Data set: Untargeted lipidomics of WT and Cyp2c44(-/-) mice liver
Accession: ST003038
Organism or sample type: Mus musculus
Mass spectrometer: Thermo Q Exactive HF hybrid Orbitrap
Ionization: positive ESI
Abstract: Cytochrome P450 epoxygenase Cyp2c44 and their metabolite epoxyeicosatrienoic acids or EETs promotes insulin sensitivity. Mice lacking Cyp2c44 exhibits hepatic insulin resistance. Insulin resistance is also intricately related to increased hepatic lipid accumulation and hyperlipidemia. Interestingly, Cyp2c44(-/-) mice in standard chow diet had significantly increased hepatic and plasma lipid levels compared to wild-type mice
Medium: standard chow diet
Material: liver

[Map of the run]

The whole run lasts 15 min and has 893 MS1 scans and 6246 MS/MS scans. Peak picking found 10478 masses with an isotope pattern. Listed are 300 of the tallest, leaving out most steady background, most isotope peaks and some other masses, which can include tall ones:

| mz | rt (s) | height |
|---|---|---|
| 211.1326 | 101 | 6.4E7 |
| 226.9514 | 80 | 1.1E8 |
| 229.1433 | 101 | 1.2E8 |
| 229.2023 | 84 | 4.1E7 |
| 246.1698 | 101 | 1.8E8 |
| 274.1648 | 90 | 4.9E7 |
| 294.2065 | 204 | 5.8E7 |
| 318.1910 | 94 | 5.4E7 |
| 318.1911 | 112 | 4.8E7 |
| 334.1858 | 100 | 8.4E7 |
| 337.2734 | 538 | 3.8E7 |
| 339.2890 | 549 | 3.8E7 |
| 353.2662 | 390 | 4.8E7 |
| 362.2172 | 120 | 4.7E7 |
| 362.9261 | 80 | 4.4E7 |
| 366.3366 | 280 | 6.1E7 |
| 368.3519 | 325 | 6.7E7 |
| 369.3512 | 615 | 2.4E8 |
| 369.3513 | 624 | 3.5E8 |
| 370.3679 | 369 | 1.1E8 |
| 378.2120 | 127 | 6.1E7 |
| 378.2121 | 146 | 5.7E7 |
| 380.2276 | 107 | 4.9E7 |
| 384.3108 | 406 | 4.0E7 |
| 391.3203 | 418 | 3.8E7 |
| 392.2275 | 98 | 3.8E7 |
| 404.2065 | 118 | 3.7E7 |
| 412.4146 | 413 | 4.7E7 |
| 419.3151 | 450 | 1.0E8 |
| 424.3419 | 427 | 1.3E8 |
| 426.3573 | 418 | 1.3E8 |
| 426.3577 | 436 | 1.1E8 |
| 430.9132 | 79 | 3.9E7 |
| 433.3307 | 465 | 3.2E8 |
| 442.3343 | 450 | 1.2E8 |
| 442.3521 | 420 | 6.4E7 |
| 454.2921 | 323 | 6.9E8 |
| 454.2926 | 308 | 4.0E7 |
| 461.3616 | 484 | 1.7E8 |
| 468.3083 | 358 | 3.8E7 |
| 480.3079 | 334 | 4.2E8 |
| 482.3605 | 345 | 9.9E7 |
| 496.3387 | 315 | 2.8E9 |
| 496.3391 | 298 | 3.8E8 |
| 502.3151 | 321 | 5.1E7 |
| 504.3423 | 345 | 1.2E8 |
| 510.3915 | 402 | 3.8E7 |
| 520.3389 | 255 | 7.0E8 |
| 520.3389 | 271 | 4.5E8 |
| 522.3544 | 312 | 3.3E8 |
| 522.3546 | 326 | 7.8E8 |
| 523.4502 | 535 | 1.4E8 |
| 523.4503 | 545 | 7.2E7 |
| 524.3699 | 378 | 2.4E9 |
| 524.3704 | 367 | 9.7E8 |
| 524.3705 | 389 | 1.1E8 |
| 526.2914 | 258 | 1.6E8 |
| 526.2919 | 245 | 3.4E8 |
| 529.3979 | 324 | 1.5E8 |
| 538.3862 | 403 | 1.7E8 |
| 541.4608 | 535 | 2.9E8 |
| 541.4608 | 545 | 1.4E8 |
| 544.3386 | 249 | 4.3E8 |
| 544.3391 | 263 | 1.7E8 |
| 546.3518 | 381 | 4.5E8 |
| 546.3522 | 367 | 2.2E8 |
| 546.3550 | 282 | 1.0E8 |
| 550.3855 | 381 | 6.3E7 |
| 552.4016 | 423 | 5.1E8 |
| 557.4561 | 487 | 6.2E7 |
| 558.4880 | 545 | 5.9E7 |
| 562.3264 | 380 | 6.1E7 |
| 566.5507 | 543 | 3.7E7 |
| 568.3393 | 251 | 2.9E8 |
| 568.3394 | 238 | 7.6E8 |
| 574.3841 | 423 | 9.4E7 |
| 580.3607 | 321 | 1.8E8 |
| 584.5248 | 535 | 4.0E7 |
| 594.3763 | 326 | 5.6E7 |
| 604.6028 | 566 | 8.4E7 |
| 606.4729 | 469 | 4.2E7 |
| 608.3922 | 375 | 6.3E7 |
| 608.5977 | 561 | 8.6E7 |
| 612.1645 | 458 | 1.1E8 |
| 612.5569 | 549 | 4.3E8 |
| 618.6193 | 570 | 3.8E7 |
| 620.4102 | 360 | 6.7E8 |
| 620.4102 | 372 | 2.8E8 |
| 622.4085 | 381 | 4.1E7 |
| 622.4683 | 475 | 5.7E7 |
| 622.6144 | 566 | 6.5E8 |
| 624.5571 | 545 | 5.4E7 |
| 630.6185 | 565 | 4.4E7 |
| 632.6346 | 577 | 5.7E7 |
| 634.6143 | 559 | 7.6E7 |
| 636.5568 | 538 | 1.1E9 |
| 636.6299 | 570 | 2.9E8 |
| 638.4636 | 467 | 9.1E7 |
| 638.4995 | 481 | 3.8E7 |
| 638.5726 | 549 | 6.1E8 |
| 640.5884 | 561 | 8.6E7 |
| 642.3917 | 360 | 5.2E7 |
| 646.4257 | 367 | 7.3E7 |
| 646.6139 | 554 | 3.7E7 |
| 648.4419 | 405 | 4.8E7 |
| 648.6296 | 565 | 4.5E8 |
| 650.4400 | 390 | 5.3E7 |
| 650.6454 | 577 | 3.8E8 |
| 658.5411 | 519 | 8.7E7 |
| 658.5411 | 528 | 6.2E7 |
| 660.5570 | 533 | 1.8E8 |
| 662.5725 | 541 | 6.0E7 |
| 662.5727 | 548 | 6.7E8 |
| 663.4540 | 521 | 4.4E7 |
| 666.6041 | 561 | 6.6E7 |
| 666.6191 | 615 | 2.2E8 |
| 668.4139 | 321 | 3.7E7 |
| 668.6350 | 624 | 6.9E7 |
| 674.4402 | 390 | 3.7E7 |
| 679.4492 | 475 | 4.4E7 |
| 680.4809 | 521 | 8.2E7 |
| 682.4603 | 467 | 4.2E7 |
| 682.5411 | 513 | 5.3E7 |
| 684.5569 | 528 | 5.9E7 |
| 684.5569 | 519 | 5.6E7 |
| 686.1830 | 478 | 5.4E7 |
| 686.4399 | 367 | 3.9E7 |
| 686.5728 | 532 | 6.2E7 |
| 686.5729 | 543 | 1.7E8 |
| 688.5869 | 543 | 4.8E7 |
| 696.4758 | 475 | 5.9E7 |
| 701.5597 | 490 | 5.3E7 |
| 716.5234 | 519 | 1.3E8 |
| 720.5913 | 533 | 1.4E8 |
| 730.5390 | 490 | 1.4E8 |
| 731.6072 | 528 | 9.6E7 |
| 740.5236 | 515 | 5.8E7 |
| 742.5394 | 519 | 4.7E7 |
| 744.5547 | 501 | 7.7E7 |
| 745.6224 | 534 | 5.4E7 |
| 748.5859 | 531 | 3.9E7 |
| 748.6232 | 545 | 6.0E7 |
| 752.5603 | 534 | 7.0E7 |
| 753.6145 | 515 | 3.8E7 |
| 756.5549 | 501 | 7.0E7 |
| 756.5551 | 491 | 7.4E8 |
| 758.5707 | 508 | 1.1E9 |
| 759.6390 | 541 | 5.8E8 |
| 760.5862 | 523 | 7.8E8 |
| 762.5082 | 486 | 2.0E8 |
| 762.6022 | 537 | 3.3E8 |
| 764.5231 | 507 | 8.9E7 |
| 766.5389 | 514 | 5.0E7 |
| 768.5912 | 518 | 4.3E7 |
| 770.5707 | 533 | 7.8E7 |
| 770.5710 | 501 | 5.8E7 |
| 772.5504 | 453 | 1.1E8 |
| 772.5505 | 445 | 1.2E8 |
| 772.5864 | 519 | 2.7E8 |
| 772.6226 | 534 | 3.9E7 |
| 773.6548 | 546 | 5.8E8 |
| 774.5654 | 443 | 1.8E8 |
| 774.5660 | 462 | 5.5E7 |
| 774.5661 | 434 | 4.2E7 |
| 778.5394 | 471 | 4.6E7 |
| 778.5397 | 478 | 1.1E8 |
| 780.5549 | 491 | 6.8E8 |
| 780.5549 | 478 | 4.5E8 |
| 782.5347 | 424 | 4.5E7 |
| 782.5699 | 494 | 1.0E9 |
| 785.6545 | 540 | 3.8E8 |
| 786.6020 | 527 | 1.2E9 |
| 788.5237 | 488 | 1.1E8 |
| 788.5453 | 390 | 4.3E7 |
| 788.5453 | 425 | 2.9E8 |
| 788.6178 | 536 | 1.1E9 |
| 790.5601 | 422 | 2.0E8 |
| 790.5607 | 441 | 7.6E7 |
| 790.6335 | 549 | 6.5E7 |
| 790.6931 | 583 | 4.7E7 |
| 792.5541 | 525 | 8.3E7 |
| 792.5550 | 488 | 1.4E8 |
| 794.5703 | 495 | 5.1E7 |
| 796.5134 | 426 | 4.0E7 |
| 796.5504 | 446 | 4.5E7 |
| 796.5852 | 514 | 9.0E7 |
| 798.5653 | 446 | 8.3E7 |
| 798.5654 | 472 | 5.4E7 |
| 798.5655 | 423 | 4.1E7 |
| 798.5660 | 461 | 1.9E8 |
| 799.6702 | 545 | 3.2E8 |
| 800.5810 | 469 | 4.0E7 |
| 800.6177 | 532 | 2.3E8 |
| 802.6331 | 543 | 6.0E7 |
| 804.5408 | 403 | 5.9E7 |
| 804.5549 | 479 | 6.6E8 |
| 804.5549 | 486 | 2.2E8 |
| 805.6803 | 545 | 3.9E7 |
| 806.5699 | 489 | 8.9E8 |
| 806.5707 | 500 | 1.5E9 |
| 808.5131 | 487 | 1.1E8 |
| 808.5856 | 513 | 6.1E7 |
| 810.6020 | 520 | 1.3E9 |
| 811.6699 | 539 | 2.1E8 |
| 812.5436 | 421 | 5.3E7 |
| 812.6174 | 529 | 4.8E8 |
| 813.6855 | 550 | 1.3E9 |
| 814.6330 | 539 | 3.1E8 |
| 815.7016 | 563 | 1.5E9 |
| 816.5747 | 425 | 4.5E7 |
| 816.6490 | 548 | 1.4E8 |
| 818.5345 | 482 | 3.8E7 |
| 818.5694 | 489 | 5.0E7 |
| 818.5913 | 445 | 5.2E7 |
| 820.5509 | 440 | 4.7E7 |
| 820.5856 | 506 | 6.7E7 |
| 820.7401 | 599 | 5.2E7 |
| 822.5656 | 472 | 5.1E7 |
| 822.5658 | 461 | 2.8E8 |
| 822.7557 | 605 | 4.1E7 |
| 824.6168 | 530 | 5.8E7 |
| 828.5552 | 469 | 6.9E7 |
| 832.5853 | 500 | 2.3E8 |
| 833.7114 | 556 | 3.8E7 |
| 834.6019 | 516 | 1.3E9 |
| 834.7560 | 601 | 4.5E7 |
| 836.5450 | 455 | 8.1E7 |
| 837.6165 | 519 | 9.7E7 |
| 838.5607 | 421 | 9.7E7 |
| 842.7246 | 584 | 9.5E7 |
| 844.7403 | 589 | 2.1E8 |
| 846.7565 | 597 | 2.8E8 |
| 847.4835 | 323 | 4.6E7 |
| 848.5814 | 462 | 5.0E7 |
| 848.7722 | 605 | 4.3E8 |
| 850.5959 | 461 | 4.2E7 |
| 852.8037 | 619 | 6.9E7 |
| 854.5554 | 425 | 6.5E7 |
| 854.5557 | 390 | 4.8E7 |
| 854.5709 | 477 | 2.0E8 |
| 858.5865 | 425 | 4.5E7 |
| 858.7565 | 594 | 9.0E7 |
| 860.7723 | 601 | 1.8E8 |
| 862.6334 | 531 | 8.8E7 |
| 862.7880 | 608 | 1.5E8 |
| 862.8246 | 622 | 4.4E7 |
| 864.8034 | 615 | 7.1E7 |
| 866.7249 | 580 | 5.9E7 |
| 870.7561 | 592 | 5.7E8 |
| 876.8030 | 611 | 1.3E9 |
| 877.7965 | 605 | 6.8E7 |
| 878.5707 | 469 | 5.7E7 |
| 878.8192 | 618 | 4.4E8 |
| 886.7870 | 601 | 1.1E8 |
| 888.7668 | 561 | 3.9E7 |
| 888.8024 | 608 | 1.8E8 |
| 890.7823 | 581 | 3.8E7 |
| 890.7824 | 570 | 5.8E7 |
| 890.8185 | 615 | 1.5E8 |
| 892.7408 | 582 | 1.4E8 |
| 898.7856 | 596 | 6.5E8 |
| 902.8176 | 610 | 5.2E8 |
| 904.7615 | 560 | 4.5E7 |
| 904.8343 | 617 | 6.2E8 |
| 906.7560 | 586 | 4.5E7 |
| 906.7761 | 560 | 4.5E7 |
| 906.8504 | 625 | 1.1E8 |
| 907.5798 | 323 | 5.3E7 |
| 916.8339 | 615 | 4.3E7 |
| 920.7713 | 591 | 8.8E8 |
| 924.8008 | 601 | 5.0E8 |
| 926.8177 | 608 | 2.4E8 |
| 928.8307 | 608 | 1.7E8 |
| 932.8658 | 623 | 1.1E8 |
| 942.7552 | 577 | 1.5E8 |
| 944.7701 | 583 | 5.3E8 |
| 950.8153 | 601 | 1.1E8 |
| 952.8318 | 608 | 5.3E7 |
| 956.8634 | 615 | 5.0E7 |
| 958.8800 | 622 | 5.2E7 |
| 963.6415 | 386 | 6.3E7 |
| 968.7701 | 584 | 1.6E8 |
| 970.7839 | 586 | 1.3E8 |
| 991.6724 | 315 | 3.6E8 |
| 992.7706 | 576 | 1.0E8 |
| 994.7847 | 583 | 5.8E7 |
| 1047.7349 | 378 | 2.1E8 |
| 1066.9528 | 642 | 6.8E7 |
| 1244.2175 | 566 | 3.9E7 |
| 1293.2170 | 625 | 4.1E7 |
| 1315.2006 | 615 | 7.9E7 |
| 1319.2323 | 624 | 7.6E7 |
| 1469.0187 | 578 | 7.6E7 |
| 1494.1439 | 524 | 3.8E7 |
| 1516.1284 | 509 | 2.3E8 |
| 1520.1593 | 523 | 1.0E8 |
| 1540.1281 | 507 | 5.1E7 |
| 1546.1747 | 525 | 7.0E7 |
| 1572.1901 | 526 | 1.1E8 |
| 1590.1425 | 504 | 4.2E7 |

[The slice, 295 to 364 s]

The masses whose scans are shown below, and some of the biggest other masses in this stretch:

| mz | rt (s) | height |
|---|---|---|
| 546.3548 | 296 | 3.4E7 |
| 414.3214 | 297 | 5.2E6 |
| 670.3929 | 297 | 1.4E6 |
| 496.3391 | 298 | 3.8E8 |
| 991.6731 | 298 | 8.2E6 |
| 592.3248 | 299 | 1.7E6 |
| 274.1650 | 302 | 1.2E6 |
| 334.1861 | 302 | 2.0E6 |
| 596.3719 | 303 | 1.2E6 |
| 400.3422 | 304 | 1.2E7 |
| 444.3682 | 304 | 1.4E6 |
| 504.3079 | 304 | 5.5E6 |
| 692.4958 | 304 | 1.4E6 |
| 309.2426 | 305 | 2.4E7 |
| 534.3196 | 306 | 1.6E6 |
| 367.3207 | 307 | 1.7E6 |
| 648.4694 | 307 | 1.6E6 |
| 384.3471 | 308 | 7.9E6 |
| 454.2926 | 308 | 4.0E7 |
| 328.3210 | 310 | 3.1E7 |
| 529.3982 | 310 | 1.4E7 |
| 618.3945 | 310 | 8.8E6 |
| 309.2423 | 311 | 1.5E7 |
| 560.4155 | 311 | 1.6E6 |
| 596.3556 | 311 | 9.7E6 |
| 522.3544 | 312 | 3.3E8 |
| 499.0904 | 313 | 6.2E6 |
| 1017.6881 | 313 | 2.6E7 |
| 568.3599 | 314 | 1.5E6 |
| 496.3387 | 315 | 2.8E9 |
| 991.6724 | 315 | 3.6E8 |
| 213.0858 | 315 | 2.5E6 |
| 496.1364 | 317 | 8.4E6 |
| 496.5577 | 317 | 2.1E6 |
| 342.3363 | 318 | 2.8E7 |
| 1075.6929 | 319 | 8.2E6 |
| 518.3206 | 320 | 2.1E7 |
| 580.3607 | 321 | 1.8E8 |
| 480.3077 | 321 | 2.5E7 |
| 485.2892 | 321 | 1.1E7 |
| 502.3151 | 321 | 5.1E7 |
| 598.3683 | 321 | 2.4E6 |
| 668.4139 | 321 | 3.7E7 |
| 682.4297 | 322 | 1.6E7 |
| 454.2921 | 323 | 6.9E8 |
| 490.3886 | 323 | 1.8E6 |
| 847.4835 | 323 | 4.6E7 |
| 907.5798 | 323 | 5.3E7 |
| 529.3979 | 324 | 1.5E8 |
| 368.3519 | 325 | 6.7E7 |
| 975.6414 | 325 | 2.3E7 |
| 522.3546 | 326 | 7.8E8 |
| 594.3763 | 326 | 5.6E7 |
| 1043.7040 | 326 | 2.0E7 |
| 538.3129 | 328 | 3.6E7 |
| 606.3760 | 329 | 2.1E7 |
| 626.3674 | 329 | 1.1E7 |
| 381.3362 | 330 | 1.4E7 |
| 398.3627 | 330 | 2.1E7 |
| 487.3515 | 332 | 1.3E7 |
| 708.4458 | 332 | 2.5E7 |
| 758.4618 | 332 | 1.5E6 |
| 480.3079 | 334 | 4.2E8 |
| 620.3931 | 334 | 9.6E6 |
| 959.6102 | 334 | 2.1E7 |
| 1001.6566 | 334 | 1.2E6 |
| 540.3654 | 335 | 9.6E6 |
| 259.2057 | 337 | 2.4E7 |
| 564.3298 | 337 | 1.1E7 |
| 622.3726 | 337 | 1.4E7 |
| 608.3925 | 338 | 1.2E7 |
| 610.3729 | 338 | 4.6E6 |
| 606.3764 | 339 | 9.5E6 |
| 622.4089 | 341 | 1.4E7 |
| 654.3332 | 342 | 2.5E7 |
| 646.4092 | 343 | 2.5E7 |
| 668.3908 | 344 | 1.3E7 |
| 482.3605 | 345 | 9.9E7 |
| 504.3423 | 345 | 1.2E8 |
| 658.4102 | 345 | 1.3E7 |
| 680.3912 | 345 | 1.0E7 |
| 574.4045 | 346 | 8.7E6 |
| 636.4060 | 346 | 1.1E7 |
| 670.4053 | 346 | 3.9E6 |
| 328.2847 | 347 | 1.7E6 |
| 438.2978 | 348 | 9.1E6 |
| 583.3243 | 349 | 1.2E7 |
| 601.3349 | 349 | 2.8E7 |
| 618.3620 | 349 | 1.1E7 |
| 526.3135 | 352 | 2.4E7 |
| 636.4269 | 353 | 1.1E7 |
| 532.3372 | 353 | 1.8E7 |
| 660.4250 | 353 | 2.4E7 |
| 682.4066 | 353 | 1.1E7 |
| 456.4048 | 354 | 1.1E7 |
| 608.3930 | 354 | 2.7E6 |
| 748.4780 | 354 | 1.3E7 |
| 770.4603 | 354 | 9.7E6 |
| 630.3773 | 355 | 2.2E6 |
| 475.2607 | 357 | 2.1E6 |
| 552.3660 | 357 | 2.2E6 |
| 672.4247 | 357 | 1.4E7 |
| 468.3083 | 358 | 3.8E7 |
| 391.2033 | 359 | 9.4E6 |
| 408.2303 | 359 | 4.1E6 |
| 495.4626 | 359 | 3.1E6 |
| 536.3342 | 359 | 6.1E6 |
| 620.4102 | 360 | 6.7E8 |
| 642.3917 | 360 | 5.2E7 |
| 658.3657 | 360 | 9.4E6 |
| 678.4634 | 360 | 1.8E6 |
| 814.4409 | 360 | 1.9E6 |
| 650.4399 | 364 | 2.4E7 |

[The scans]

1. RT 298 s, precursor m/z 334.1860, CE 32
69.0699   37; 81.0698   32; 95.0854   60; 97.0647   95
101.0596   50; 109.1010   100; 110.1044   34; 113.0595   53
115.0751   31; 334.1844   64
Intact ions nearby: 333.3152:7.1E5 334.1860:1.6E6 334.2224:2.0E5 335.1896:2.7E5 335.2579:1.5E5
Likely formula C15H24O7 ([M+NH4]+, ion C15H28NO7+). Confidence 0.87.
Annotated peaks:
334.1844: precursor
115.0751: C6H11O2+
113.0595: C6H9O2+
109.1010: C8H13+
101.0596: C5H9O2+
97.0647: C6H9O+
95.0854: C7H11+
81.0698: C6H9+
69.0699: C5H9+

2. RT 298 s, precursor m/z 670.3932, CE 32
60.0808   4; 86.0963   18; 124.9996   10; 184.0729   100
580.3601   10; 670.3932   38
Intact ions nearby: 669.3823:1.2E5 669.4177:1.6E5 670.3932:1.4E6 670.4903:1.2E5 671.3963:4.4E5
Ion formula probably C31H61NO12P+. This ion alone may not settle the call. Confidence 0.77.
Annotated peaks:
670.3932: precursor
580.3601: C28H55NO9P+ (C3H6O3 lost)
184.0729: C5H15NO4P+
124.9996: C2H6O4P+
86.0963: C5H12N+
60.0808: C3H10N+

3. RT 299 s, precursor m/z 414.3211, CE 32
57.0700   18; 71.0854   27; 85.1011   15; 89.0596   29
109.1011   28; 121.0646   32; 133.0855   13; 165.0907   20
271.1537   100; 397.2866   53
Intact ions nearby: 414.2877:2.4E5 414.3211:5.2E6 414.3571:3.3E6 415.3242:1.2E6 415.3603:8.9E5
Ion formula probably C23H44NO5+. The call may need more than this one scan. Confidence 0.78.
Annotated peaks:
271.1537: C14H23O5+
165.0907: C10H13O2+
121.0646: C8H9O+
109.1011: C8H13+
85.1011: C6H13+
71.0854: C5H11+
57.0700: C4H9+

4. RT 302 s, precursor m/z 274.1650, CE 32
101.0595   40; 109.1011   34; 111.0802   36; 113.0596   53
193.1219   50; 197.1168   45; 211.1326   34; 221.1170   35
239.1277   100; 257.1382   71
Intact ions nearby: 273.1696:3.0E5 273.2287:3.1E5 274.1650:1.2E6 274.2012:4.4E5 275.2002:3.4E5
Composition C13H24NO5+; not identified further. Confidence 0.99.
Annotated peaks:
257.1382: C13H21O5+ (NH3 lost)
239.1277: C13H19O4+ (H2O + NH3 lost)
221.1170: C13H17O3+ (2 H2O + NH3 lost)
211.1326: C12H19O3+ (CH5NO2 lost)
197.1168: C11H17O3+ (C2H7NO2 lost)
193.1219: C12H17O2+
113.0596: C6H9O2+
111.0802: C7H11O+
109.1011: C8H13+
101.0595: C5H9O2+

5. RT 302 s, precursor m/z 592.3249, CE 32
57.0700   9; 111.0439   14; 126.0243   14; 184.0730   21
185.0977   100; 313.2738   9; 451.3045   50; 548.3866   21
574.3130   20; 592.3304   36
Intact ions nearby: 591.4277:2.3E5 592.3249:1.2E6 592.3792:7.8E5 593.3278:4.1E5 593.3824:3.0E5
Ion formula probably C28H51NO10P+.

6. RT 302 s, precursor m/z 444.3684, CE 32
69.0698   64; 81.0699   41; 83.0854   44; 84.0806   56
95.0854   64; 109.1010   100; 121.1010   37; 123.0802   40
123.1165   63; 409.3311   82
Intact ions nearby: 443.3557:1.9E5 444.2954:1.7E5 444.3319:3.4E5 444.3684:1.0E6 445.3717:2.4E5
Composition C25H50NO5+; not identified further. Confidence 0.95.
Annotated peaks:
409.3311: C25H45O4+ (H2O + NH3 lost)
109.1010: C8H13+
95.0854: C7H11+
83.0854: C6H11+
81.0699: C6H9+
69.0698: C5H9+

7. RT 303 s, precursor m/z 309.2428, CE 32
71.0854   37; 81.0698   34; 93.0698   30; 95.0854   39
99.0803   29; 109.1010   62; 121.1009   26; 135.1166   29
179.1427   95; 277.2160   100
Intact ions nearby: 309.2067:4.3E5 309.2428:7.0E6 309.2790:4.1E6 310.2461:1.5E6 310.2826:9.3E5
Composition C19H33O3+; not identified further. Confidence 1.00. Class: Fatty Acyls.
Annotated peaks:
277.2160: C18H29O2+ (CH4O lost)
179.1427: C12H19O+
135.1166: C10H15+
109.1010: C8H13+
99.0803: C6H11O+
95.0854: C7H11+
93.0698: C7H9+
81.0698: C6H9+
71.0854: C5H11+

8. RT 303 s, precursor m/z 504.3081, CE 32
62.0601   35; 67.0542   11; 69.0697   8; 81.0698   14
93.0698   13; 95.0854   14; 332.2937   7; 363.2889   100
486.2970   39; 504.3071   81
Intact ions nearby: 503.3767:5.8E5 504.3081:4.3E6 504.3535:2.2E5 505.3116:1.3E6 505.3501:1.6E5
LPE 20:3, C25H46NO7P, [M+H]+; lysophosphatidylethanolamine by its class-specific fragments.
Annotated peaks:
504.3071: precursor
486.2970: C25H45NO6P+ (H2O lost)
363.2889: C23H39O3+
332.2937: C22H38NO+
95.0854: C7H11+
93.0698: C7H9+
81.0698: C6H9+
69.0697: C5H9+
67.0542: C5H7+
62.0601: C2H8NO+

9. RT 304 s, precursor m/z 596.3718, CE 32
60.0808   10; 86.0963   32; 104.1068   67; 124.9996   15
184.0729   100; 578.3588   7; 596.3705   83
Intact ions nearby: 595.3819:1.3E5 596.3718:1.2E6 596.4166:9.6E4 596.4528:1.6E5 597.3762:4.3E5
[M+H]+ of LPC 24:6, C32H54NO7P (rule-based lipid annotation). Double-bond position and branching are not determined.
Annotated peaks:
596.3705: precursor
578.3588: C32H53NO6P+ (H2O lost)
184.0729: C5H15NO4P+
124.9996: C2H6O4P+
104.1068: C5H14NO+
86.0963: C5H12N+
60.0808: C3H10N+

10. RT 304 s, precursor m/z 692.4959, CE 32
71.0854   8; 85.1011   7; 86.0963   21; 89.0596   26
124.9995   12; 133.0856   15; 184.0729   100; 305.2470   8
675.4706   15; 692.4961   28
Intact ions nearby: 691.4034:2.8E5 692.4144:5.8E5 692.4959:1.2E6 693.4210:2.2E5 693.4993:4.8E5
Neutral losses: NH3 to 675.4706. Small ions: 89.0596 C4H9O2+, 86.0963 C5H12N+, 85.1011 C6H13+, 71.0854 C5H11+. Possible markers: 89.0596 (polyethylene glycol unit). Formula: undetermined. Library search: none.

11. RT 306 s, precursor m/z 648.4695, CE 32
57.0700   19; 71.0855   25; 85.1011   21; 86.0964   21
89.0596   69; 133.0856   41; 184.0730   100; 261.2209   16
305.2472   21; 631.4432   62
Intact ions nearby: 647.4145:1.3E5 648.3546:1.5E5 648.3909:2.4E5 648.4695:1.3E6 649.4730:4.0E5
Neutral losses: NH3 to 631.4432. Small ions: 89.0596 C4H9O2+, 86.0964 C5H12N+, 85.1011 C6H13+, 71.0855 C5H11+, 57.0700 C4H9+. Possible markers: 89.0596 (polyethylene glycol unit). Formula: undetermined. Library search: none.

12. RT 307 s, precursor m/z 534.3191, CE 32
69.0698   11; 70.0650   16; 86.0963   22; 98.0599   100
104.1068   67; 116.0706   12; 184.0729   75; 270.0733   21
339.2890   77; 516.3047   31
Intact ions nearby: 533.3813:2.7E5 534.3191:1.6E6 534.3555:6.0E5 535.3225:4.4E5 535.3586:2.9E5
Formula candidates: C26H49NO8P+ 0.75; C28H44N3O7+ 0.17. If right, neutral C26H48NO8P, [M+H]+. Under C26H49NO8P+: assigned ions: 516.3047 C26H47NO7P+, 339.2890 C21H39O3+, 270.0733 C8H17NO7P+, 184.0729 C5H15NO4P+, 116.0706 C5H10NO2+, 104.1068 C5H14NO+, 98.0599 C5H8NO+, 86.0963 C5H12N+, 70.0650 C4H8N+, 69.0698 C5H9+. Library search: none.

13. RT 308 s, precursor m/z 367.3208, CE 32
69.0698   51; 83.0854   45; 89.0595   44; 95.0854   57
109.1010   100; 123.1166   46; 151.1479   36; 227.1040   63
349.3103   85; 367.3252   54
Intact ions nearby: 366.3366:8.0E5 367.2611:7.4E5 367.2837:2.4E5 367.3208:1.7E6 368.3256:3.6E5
Neutral losses: H2O to 349.3103. Small ions: 151.1479 C11H19+, 109.1010 C8H13+, 95.0854 C7H11+, 89.0595 C4H9O2+, 83.0854 C6H11+, 69.0698 C5H9+. Possible markers: 89.0595 (polyethylene glycol unit). Formula: undetermined. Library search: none. The spectrum may be mixed.

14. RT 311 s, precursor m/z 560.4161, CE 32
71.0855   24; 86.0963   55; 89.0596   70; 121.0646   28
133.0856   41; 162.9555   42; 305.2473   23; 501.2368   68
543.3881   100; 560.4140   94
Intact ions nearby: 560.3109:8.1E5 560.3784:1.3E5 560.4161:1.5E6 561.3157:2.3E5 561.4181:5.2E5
Ion formula probably C30H58NO8+. Confidence 0.53.
Annotated peaks:
560.4140: precursor
543.3881: C30H55O8+ (NH3 lost)
305.2473: C20H33O2+
121.0646: C8H9O+
86.0963: C5H12N+
71.0855: C5H11+

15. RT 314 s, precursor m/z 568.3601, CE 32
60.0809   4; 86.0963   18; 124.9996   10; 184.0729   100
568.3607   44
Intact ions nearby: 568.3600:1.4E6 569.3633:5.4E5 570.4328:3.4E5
A weak lead: PC 19:0;O, C27H54NO9P, [M+H]+. Confidence 0.50.
Annotated peaks:
568.3607: precursor
184.0729: C5H15NO4P+
124.9996: C2H6O4P+
86.0963: C5H12N+
60.0809: C3H10N+

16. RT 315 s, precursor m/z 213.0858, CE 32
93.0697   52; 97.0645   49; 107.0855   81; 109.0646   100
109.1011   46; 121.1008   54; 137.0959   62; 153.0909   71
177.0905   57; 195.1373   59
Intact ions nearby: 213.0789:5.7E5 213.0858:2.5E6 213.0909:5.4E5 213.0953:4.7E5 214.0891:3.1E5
Formula candidates: C9H13N2O4+ 0.10. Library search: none.

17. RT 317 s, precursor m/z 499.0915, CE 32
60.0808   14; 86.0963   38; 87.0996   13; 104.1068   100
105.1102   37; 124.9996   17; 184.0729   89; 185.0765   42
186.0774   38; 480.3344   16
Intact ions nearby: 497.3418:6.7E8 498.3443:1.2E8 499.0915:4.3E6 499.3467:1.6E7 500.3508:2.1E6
Small ions: 104.1068 C5H14NO+, 86.0963 C5H12N+, 60.0808 C3H10N+. Possible markers: 104.1068 (choline). Formula: undetermined. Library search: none. The spectrum may be mixed.

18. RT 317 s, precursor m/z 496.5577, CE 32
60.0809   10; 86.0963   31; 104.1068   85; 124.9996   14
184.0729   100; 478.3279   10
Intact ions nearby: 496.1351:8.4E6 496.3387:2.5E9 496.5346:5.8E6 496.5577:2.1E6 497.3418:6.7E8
Small ions: 104.1068 C5H14NO+, 86.0963 C5H12N+, 60.0809 C3H10N+. Possible markers: 104.1068 (choline). Formula: undetermined. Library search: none. The spectrum may be mixed.

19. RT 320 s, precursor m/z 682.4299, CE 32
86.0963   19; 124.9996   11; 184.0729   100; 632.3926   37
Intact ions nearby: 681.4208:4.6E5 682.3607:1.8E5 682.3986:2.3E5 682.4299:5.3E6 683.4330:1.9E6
Formula candidates: C33H65NO11P+ 0.50. If right, neutral C33H64NO11P, [M+H]+. Under C33H65NO11P+: fragments: 632.3926 C32H59NO9P+, 184.0729 C5H15NO4P+, 124.9996 C2H6O4P+, 86.0963 C5H12N+. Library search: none.

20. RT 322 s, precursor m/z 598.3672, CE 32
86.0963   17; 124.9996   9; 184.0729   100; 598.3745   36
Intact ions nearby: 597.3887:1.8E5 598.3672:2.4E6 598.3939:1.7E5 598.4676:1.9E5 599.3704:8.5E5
Small ions: 86.0963 C5H12N+. Formula candidates: C28H53N3NaO9+ 0.14. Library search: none.

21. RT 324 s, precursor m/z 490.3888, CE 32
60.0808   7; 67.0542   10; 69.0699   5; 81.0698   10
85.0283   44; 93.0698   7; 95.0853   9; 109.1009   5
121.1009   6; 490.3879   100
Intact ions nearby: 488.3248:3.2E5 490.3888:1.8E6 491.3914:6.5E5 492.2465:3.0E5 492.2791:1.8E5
A weak lead: CAR 23:4, C30H52NO4, [M]+. Confidence 0.59.
Annotated peaks:
490.3879: precursor
109.1009: C8H13+
95.0853: C7H11+
93.0698: C7H9+
85.0283: C4H5O2+
81.0698: C6H9+
69.0699: C5H9+
67.0542: C5H7+
60.0808: C3H10N+

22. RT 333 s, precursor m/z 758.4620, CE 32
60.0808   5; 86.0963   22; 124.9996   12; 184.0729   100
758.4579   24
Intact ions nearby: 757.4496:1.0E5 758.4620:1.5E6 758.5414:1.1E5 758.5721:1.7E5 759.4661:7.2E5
Small ions: 86.0963 C5H12N+. Formula candidates: C44H65NNaO8+ 0.11. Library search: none.

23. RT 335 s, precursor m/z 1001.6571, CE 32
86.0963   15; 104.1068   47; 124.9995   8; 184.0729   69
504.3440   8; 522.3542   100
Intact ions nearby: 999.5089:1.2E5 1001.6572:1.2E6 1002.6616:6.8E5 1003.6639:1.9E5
Small ions: 104.1068 C5H14NO+, 86.0963 C5H12N+. Possible markers: 104.1068 (choline). Formula: undetermined. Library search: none.

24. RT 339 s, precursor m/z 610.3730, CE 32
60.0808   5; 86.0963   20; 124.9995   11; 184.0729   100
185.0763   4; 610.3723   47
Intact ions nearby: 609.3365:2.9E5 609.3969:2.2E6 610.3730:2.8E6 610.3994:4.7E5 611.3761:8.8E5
A weak lead: PC 21:1;O2, C29H56NO10P, [M+H]+. Confidence 0.95.
Annotated peaks:
610.3723: precursor
184.0729: C5H15NO4P+
124.9995: C2H6O4P+
86.0963: C5H12N+
60.0808: C3H10N+

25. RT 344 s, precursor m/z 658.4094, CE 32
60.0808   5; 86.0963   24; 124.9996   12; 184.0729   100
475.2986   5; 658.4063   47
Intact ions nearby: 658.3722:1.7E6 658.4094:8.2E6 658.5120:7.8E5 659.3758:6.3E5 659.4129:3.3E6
Small ions: 86.0963 C5H12N+, 60.0808 C3H10N+. Formula: undetermined. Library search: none.

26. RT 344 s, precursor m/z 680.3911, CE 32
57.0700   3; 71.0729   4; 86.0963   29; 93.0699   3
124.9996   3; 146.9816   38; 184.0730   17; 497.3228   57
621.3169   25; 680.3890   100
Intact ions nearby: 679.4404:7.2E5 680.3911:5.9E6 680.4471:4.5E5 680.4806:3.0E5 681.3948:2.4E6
A weak lead: PC 26:4;O, C34H60NO9P, [M+Na]+. Confidence 0.54.
Annotated peaks:
680.3890: precursor
621.3169: C31H51NaO9P+ (C3H9N lost)
146.9816: C2H5NaO4P+
93.0699: C7H9+
86.0963: C5H12N+
57.0700: C4H9+

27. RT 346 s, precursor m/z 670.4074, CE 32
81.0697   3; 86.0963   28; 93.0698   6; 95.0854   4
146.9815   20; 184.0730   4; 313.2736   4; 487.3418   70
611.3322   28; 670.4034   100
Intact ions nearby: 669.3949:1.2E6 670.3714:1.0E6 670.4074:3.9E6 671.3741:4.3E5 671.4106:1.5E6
Neutral losses: C3H9N to 611.3322. Small ions: 95.0854 C7H11+, 93.0698 C7H9+, 86.0963 C5H12N+. Formula: undetermined. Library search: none.

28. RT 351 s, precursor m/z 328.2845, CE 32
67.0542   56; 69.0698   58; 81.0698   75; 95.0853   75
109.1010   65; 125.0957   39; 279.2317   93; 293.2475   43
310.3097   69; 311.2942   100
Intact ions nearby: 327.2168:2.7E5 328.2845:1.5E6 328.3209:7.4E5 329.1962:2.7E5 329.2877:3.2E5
Composition C19H38NO3+; not identified further. Confidence 1.00.
Annotated peaks:
293.2475: C19H33O2+ (H2O + NH3 lost)
279.2317: C18H31O2+
125.0957: C8H13O+
109.1010: C8H13+
95.0853: C7H11+
81.0698: C6H9+
69.0698: C5H9+
67.0542: C5H7+

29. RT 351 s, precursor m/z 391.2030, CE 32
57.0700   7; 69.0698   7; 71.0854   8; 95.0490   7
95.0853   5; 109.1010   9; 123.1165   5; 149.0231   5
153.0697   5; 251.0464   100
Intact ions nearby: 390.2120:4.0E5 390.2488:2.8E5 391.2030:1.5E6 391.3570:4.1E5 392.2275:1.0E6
C22H31O4P, [M+H]+: Isodecyl diphenyl phosphate or an isomer (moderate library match). CC(C)CCCCCCCOP(=O)(Oc1ccccc1)Oc1ccccc1.
Annotated peaks:
251.0464: C12H12O4P+
153.0697: C12H9+
95.0490: C6H7O+
71.0854: C5H11+
57.0700: C4H9+

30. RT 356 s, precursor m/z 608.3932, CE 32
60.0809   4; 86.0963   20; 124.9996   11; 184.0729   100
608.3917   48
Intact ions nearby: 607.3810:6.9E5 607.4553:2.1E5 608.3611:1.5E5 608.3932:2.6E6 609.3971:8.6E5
A weak lead: PC 22:1;O, C30H58NO9P, [M+H]+. Confidence 0.67.
Annotated peaks:
608.3917: precursor
184.0729: C5H15NO4P+
124.9996: C2H6O4P+
86.0963: C5H12N+
60.0809: C3H10N+

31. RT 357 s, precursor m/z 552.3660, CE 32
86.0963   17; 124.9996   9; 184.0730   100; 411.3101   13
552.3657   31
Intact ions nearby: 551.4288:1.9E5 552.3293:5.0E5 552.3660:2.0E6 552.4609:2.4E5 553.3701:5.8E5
Likely the lipid PC 19:0 (C27H54NO8P, [M+H]+). Confidence 0.81.
Annotated peaks:
552.3657: precursor
411.3101: C24H43O5+
184.0730: C5H15NO4P+
124.9996: C2H6O4P+
86.0963: C5H12N+

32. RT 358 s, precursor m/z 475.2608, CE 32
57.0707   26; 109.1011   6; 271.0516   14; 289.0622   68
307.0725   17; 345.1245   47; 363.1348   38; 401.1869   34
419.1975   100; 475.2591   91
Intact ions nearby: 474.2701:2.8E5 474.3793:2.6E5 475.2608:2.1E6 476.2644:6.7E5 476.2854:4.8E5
Neutral losses: C4H8 to 419.1975. Small ions: 109.1011 C8H13+, 57.0707 C4H9+. Formula candidates: C27H40O5P+ 0.28. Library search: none.

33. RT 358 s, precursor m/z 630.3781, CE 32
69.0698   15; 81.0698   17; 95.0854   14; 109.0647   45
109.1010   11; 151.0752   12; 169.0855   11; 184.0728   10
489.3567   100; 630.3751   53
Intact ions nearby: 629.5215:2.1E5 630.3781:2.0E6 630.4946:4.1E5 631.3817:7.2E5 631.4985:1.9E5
Comes out with scan 30, and the two masses fit one molecule, C30H58NO9P, as [M+H]+ there and [M+Na]+ here. The ion is then C30H58NNaO9P+.
Annotated peaks:
630.3751: precursor
169.0855: C9H13O3+
151.0752: C9H11O2+
109.1010: C8H13+
109.0647: C7H9O+
95.0854: C7H11+
81.0698: C6H9+
69.0698: C5H9+

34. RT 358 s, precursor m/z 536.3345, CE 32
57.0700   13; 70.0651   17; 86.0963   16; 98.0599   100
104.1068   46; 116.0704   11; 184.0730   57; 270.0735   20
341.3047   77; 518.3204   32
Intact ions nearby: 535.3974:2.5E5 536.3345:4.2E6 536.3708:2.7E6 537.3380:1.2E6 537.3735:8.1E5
Neutral losses: H2O to 518.3204. Formula candidates: C26H51NO8P+ 0.58; C28H46N3O7+ 0.34. If right, neutral C26H50NO8P, [M+H]+. Under C26H51NO8P+: fragments: 518.3204 C26H49NO7P+, 341.3047 C21H41O3+, 270.0735 C8H17NO7P+, 184.0730 C5H15NO4P+, 116.0704 C5H10NO2+, 104.1068 C5H14NO+, 98.0599 C5H8NO+, 86.0963 C5H12N+, 70.0651 C4H8N+, 57.0700 C4H9+. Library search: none.

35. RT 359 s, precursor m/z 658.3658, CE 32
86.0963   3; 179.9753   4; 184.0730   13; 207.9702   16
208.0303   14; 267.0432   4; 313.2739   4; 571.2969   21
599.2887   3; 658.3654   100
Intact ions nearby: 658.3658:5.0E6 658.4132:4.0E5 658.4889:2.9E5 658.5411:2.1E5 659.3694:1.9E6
Neutral losses: C3H9N to 599.2887. Small ions: 86.0963 C5H12N+. Formula: undetermined. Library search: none.

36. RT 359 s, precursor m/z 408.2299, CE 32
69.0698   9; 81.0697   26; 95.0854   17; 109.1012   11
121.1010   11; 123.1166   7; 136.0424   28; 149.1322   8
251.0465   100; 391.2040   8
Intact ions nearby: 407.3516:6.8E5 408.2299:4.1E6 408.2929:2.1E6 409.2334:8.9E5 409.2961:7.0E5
Comes out with scan 29, and together they fit one molecule, C22H31O4P, as [M+H]+ there and [M+NH4]+ here. So this ion is probably C22H35NO4P+.
Annotated peaks:
391.2040: C22H32O4P+ (NH3 lost)
251.0465: C12H12O4P+
149.1322: C11H17+
109.1012: C8H13+
95.0854: C7H11+
81.0697: C6H9+
69.0698: C5H9+
Possible structures for C22H31O4P [M+NH4]+ (probability):
Isodecyl diphenyl phosphate, CC(C)CCCCCCCOP(=O)(Oc1ccccc1)Oc1ccccc1: 0.10
other: 0.90

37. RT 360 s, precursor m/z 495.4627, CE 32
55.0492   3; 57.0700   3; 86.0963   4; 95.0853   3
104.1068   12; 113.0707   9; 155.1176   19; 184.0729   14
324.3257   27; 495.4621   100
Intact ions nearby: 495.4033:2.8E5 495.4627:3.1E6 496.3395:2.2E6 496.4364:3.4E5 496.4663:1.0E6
Small ions: 113.0707 C5H9N2O+, 104.1068 C5H14NO+, 95.0853 C7H11+, 86.0963 C5H12N+, 57.0700 C4H9+. Possible markers: 104.1068 (choline). Formula: undetermined. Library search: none.

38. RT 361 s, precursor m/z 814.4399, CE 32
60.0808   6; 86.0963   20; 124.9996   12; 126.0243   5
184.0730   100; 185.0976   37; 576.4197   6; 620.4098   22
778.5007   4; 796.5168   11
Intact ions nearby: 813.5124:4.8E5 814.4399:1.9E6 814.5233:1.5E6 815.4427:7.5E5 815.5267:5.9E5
Small ions: 86.0963 C5H12N+, 60.0808 C3H10N+. Formula: undetermined. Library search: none.

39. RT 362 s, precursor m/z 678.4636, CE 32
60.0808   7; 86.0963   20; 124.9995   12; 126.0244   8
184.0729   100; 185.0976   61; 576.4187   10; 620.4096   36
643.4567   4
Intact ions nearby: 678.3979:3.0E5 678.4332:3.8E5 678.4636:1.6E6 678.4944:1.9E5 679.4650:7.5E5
Ion formula probably C35H67NO9P+.

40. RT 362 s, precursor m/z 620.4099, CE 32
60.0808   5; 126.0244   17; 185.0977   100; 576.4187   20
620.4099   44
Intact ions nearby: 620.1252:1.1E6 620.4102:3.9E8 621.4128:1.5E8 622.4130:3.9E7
Neutral losses: CO2 to 576.4187. Small ions: 60.0808 C3H10N+. Formula: undetermined. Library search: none.

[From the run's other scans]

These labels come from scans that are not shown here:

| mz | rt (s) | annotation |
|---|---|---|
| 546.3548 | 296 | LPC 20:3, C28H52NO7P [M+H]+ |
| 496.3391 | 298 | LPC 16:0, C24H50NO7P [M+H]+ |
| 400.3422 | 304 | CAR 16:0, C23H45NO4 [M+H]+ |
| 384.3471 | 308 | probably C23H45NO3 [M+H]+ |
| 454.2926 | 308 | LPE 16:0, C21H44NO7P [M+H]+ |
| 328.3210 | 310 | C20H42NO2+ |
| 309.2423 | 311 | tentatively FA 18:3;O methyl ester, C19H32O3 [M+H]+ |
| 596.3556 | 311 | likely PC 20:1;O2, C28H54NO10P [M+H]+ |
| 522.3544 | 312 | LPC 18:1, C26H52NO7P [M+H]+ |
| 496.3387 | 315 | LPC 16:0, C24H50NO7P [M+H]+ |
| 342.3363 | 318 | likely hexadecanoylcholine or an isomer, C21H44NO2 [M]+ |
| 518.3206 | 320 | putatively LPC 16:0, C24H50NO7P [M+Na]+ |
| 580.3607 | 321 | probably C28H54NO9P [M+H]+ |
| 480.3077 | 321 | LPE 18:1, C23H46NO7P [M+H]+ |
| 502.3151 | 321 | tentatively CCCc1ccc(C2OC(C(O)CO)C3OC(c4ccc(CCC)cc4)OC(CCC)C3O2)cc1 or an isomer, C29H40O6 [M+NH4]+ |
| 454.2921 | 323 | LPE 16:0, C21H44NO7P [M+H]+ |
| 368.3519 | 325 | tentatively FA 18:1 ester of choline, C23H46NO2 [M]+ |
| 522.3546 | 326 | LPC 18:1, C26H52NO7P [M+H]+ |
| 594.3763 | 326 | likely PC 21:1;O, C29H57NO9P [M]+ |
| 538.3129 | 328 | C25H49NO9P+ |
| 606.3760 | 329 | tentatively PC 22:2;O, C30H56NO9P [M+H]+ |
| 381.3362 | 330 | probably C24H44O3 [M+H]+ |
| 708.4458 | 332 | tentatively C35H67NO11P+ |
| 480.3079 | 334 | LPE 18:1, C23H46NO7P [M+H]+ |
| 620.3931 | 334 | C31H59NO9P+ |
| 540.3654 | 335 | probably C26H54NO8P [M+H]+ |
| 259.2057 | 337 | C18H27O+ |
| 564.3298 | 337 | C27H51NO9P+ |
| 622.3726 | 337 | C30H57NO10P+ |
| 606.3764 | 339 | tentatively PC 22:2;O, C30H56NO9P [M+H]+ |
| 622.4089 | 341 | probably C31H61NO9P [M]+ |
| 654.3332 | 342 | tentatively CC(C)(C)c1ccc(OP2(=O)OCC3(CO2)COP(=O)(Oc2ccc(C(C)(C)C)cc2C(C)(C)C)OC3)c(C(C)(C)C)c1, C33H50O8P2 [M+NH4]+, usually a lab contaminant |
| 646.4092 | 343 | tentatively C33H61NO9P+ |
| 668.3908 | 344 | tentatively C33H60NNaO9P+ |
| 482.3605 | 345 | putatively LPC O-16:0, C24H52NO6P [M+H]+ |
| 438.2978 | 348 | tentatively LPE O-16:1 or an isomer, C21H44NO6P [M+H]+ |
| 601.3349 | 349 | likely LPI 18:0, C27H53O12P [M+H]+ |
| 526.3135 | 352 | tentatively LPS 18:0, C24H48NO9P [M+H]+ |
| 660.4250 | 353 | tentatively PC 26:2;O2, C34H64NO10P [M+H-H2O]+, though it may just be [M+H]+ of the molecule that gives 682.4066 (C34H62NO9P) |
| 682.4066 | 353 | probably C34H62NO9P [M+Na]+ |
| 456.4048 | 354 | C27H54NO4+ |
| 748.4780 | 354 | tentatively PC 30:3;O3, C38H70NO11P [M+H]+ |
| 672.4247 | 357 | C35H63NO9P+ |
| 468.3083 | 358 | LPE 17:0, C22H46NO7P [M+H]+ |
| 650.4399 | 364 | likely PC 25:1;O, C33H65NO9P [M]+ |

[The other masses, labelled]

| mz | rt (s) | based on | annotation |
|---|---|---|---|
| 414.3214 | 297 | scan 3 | tentatively C23H44NO5+ |
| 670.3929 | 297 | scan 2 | tentatively C31H61NO12P+ |
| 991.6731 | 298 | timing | probably [2M+H]+ of the molecule that gives 496.3391 (LPC 16:0) |
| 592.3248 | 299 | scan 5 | tentatively C28H51NO10P+ |
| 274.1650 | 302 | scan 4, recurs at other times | C13H24NO5+ (perhaps background, or a peak's tail) |
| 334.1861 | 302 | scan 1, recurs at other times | probably C15H24O7 [M+NH4]+ (perhaps background, or a peak's tail) |
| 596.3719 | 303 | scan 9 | LPC 24:6, C32H54NO7P [M+H]+ |
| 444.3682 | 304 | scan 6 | C25H50NO5+ |
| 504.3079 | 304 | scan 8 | LPE 20:3, C25H46NO7P [M+H]+ |
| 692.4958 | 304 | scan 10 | unassigned |
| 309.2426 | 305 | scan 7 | C19H33O3+ |
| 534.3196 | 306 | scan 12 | unassigned |
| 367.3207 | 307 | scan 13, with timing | probably [M+H-NH3]+ of the molecule that gives 384.3471 (C23H45NO3) |
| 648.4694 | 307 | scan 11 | unassigned |
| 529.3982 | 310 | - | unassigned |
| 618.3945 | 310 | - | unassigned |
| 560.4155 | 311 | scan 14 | tentatively C30H58NO8+ |
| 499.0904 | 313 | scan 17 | unassigned |
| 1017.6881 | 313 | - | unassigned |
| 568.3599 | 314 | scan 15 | tentatively PC 19:0;O, C27H54NO9P [M+H]+ |
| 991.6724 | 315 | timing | probably [2M+H]+ of the molecule that gives 496.3387 (LPC 16:0) |
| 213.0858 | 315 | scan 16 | unassigned |
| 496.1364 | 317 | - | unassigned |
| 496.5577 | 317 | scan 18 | unassigned |
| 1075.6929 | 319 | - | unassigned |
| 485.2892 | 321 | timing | probably [M+H]+ of the molecule that gives 502.3151 (C29H40O6) |
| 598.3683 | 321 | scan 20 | unassigned |
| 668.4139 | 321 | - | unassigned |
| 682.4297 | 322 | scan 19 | unassigned |
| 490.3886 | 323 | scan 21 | tentatively CAR 23:4, C30H52NO4 [M]+ |
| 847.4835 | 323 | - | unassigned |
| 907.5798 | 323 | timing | probably [2M+H]+ of the molecule that gives 454.2921 (LPE 16:0) |
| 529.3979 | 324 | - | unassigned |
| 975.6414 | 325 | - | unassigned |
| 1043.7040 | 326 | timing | probably [2M+H]+ of the molecule that gives 522.3546 (LPC 18:1) |
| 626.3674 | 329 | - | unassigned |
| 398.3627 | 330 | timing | probably [M+NH4]+ of the molecule that gives 381.3362 (C24H44O3) |
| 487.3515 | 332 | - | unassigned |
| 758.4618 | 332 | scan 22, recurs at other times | unassigned (perhaps background, or a peak's tail) |
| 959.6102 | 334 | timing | probably [2M+H]+ of the molecule that gives 480.3079 (LPE 18:1) |
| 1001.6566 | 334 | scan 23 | unassigned |
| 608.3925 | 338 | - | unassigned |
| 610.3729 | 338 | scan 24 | tentatively PC 21:1;O2, C29H56NO10P [M+H]+ |
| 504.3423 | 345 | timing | probably [M+Na]+ of the molecule that gives 482.3605 (putatively LPC O-16:0) |
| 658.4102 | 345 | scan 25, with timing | probably [M+H]+ of the molecule that gives 680.3912 (tentatively PC 26:4;O) |
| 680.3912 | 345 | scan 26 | tentatively PC 26:4;O, C34H60NO9P [M+Na]+ |
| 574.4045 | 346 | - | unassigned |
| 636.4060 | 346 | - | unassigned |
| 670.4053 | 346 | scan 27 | unassigned |
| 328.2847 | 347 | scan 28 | C19H38NO3+ |
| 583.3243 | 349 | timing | probably [M+H-H2O]+ of the molecule that gives 601.3349 (likely LPI 18:0) |
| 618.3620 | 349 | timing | probably [M+NH4]+ of the molecule that gives 601.3349 (likely LPI 18:0) |
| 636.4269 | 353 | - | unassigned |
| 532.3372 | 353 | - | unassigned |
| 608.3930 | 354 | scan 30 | tentatively PC 22:1;O, C30H58NO9P [M+H]+ |
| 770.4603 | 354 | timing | probably [M+Na]+ of the molecule that gives 748.4780 (tentatively PC 30:3;O3) |
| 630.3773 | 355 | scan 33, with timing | probably [M+Na]+ of the molecule that gives 608.3930 (tentatively PC 22:1;O) |
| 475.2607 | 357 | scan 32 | unassigned |
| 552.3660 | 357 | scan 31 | likely PC 19:0, C27H54NO8P [M+H]+ |
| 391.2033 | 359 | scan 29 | tentatively Isodecyl diphenyl phosphate or an isomer, C22H31O4P [M+H]+, usually a lab contaminant |
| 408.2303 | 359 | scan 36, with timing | probably [M+NH4]+ of the molecule that gives 391.2033 (tentatively Isodecyl diphenyl phosphate or an isomer), usually a lab contaminant |
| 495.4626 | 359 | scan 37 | unassigned |
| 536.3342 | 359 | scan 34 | unassigned |
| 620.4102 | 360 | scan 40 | unassigned |
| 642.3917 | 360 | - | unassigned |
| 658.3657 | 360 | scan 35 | unassigned |
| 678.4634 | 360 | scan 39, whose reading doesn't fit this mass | unassigned |
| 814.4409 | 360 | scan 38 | unassigned |

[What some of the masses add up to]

- At 298 s, 2 masses probably come from one molecule, LPC 16:0 (C24H50NO7P): 496.3391 [M+H]+ and 991.6731 [2M+H]+.
- At 308 s, 2 masses probably come from one molecule, C23H45NO3: 384.3471 [M+H]+ and 367.3207 [M+H-NH3]+.
- At 315 s, 2 masses probably come from one molecule, LPC 16:0 (C24H50NO7P): 496.3387 [M+H]+ and 991.6724 [2M+H]+.
- At 321 s, 2 masses probably come from one molecule, tentatively CCCc1ccc(C2OC(C(O)CO)C3OC(c4ccc(CCC)cc4)OC(CCC)C3O2)cc1 or an isomer (C29H40O6): 502.3151 [M+NH4]+ and 485.2892 [M+H]+.
- At 323 s, 2 masses probably come from one molecule, LPE 16:0 (C21H44NO7P): 454.2921 [M+H]+ and 907.5798 [2M+H]+.
- At 326 s, 2 masses probably come from one molecule, LPC 18:1 (C26H52NO7P): 522.3546 [M+H]+ and 1043.7040 [2M+H]+.
- At 330 s, 2 masses probably come from one molecule, C24H44O3: 381.3362 [M+H]+ and 398.3627 [M+NH4]+.
- At 334 s, 2 masses probably come from one molecule, LPE 18:1 (C23H46NO7P): 480.3079 [M+H]+ and 959.6102 [2M+H]+.
- At 345 s, 2 masses probably come from one molecule, putatively LPC O-16:0 (C24H52NO6P): 482.3605 [M+H]+ and 504.3423 [M+Na]+.
- At 345 s, 2 masses probably come from one molecule, tentatively PC 26:4;O (C34H60NO9P): 680.3912 [M+Na]+ and 658.4102 [M+H]+.
- At 349 s, 3 masses probably come from one molecule, likely LPI 18:0 (C27H53O12P): 601.3349 [M+H]+, 618.3620 [M+NH4]+ and 583.3243 [M+H-H2O]+.
- At 354 s, 2 masses probably come from one molecule, tentatively PC 22:1;O (C30H58NO9P): 608.3930 [M+H]+ and 630.3773 [M+Na]+.
- At 354 s, 2 masses probably come from one molecule, tentatively PC 30:3;O3 (C38H70NO11P): 748.4780 [M+H]+ and 770.4603 [M+Na]+.
- At 359 s, 2 masses probably come from one molecule, tentatively Isodecyl diphenyl phosphate or an isomer (C22H31O4P), usually a lab contaminant: 391.2033 [M+H]+ and 408.2303 [M+NH4]+.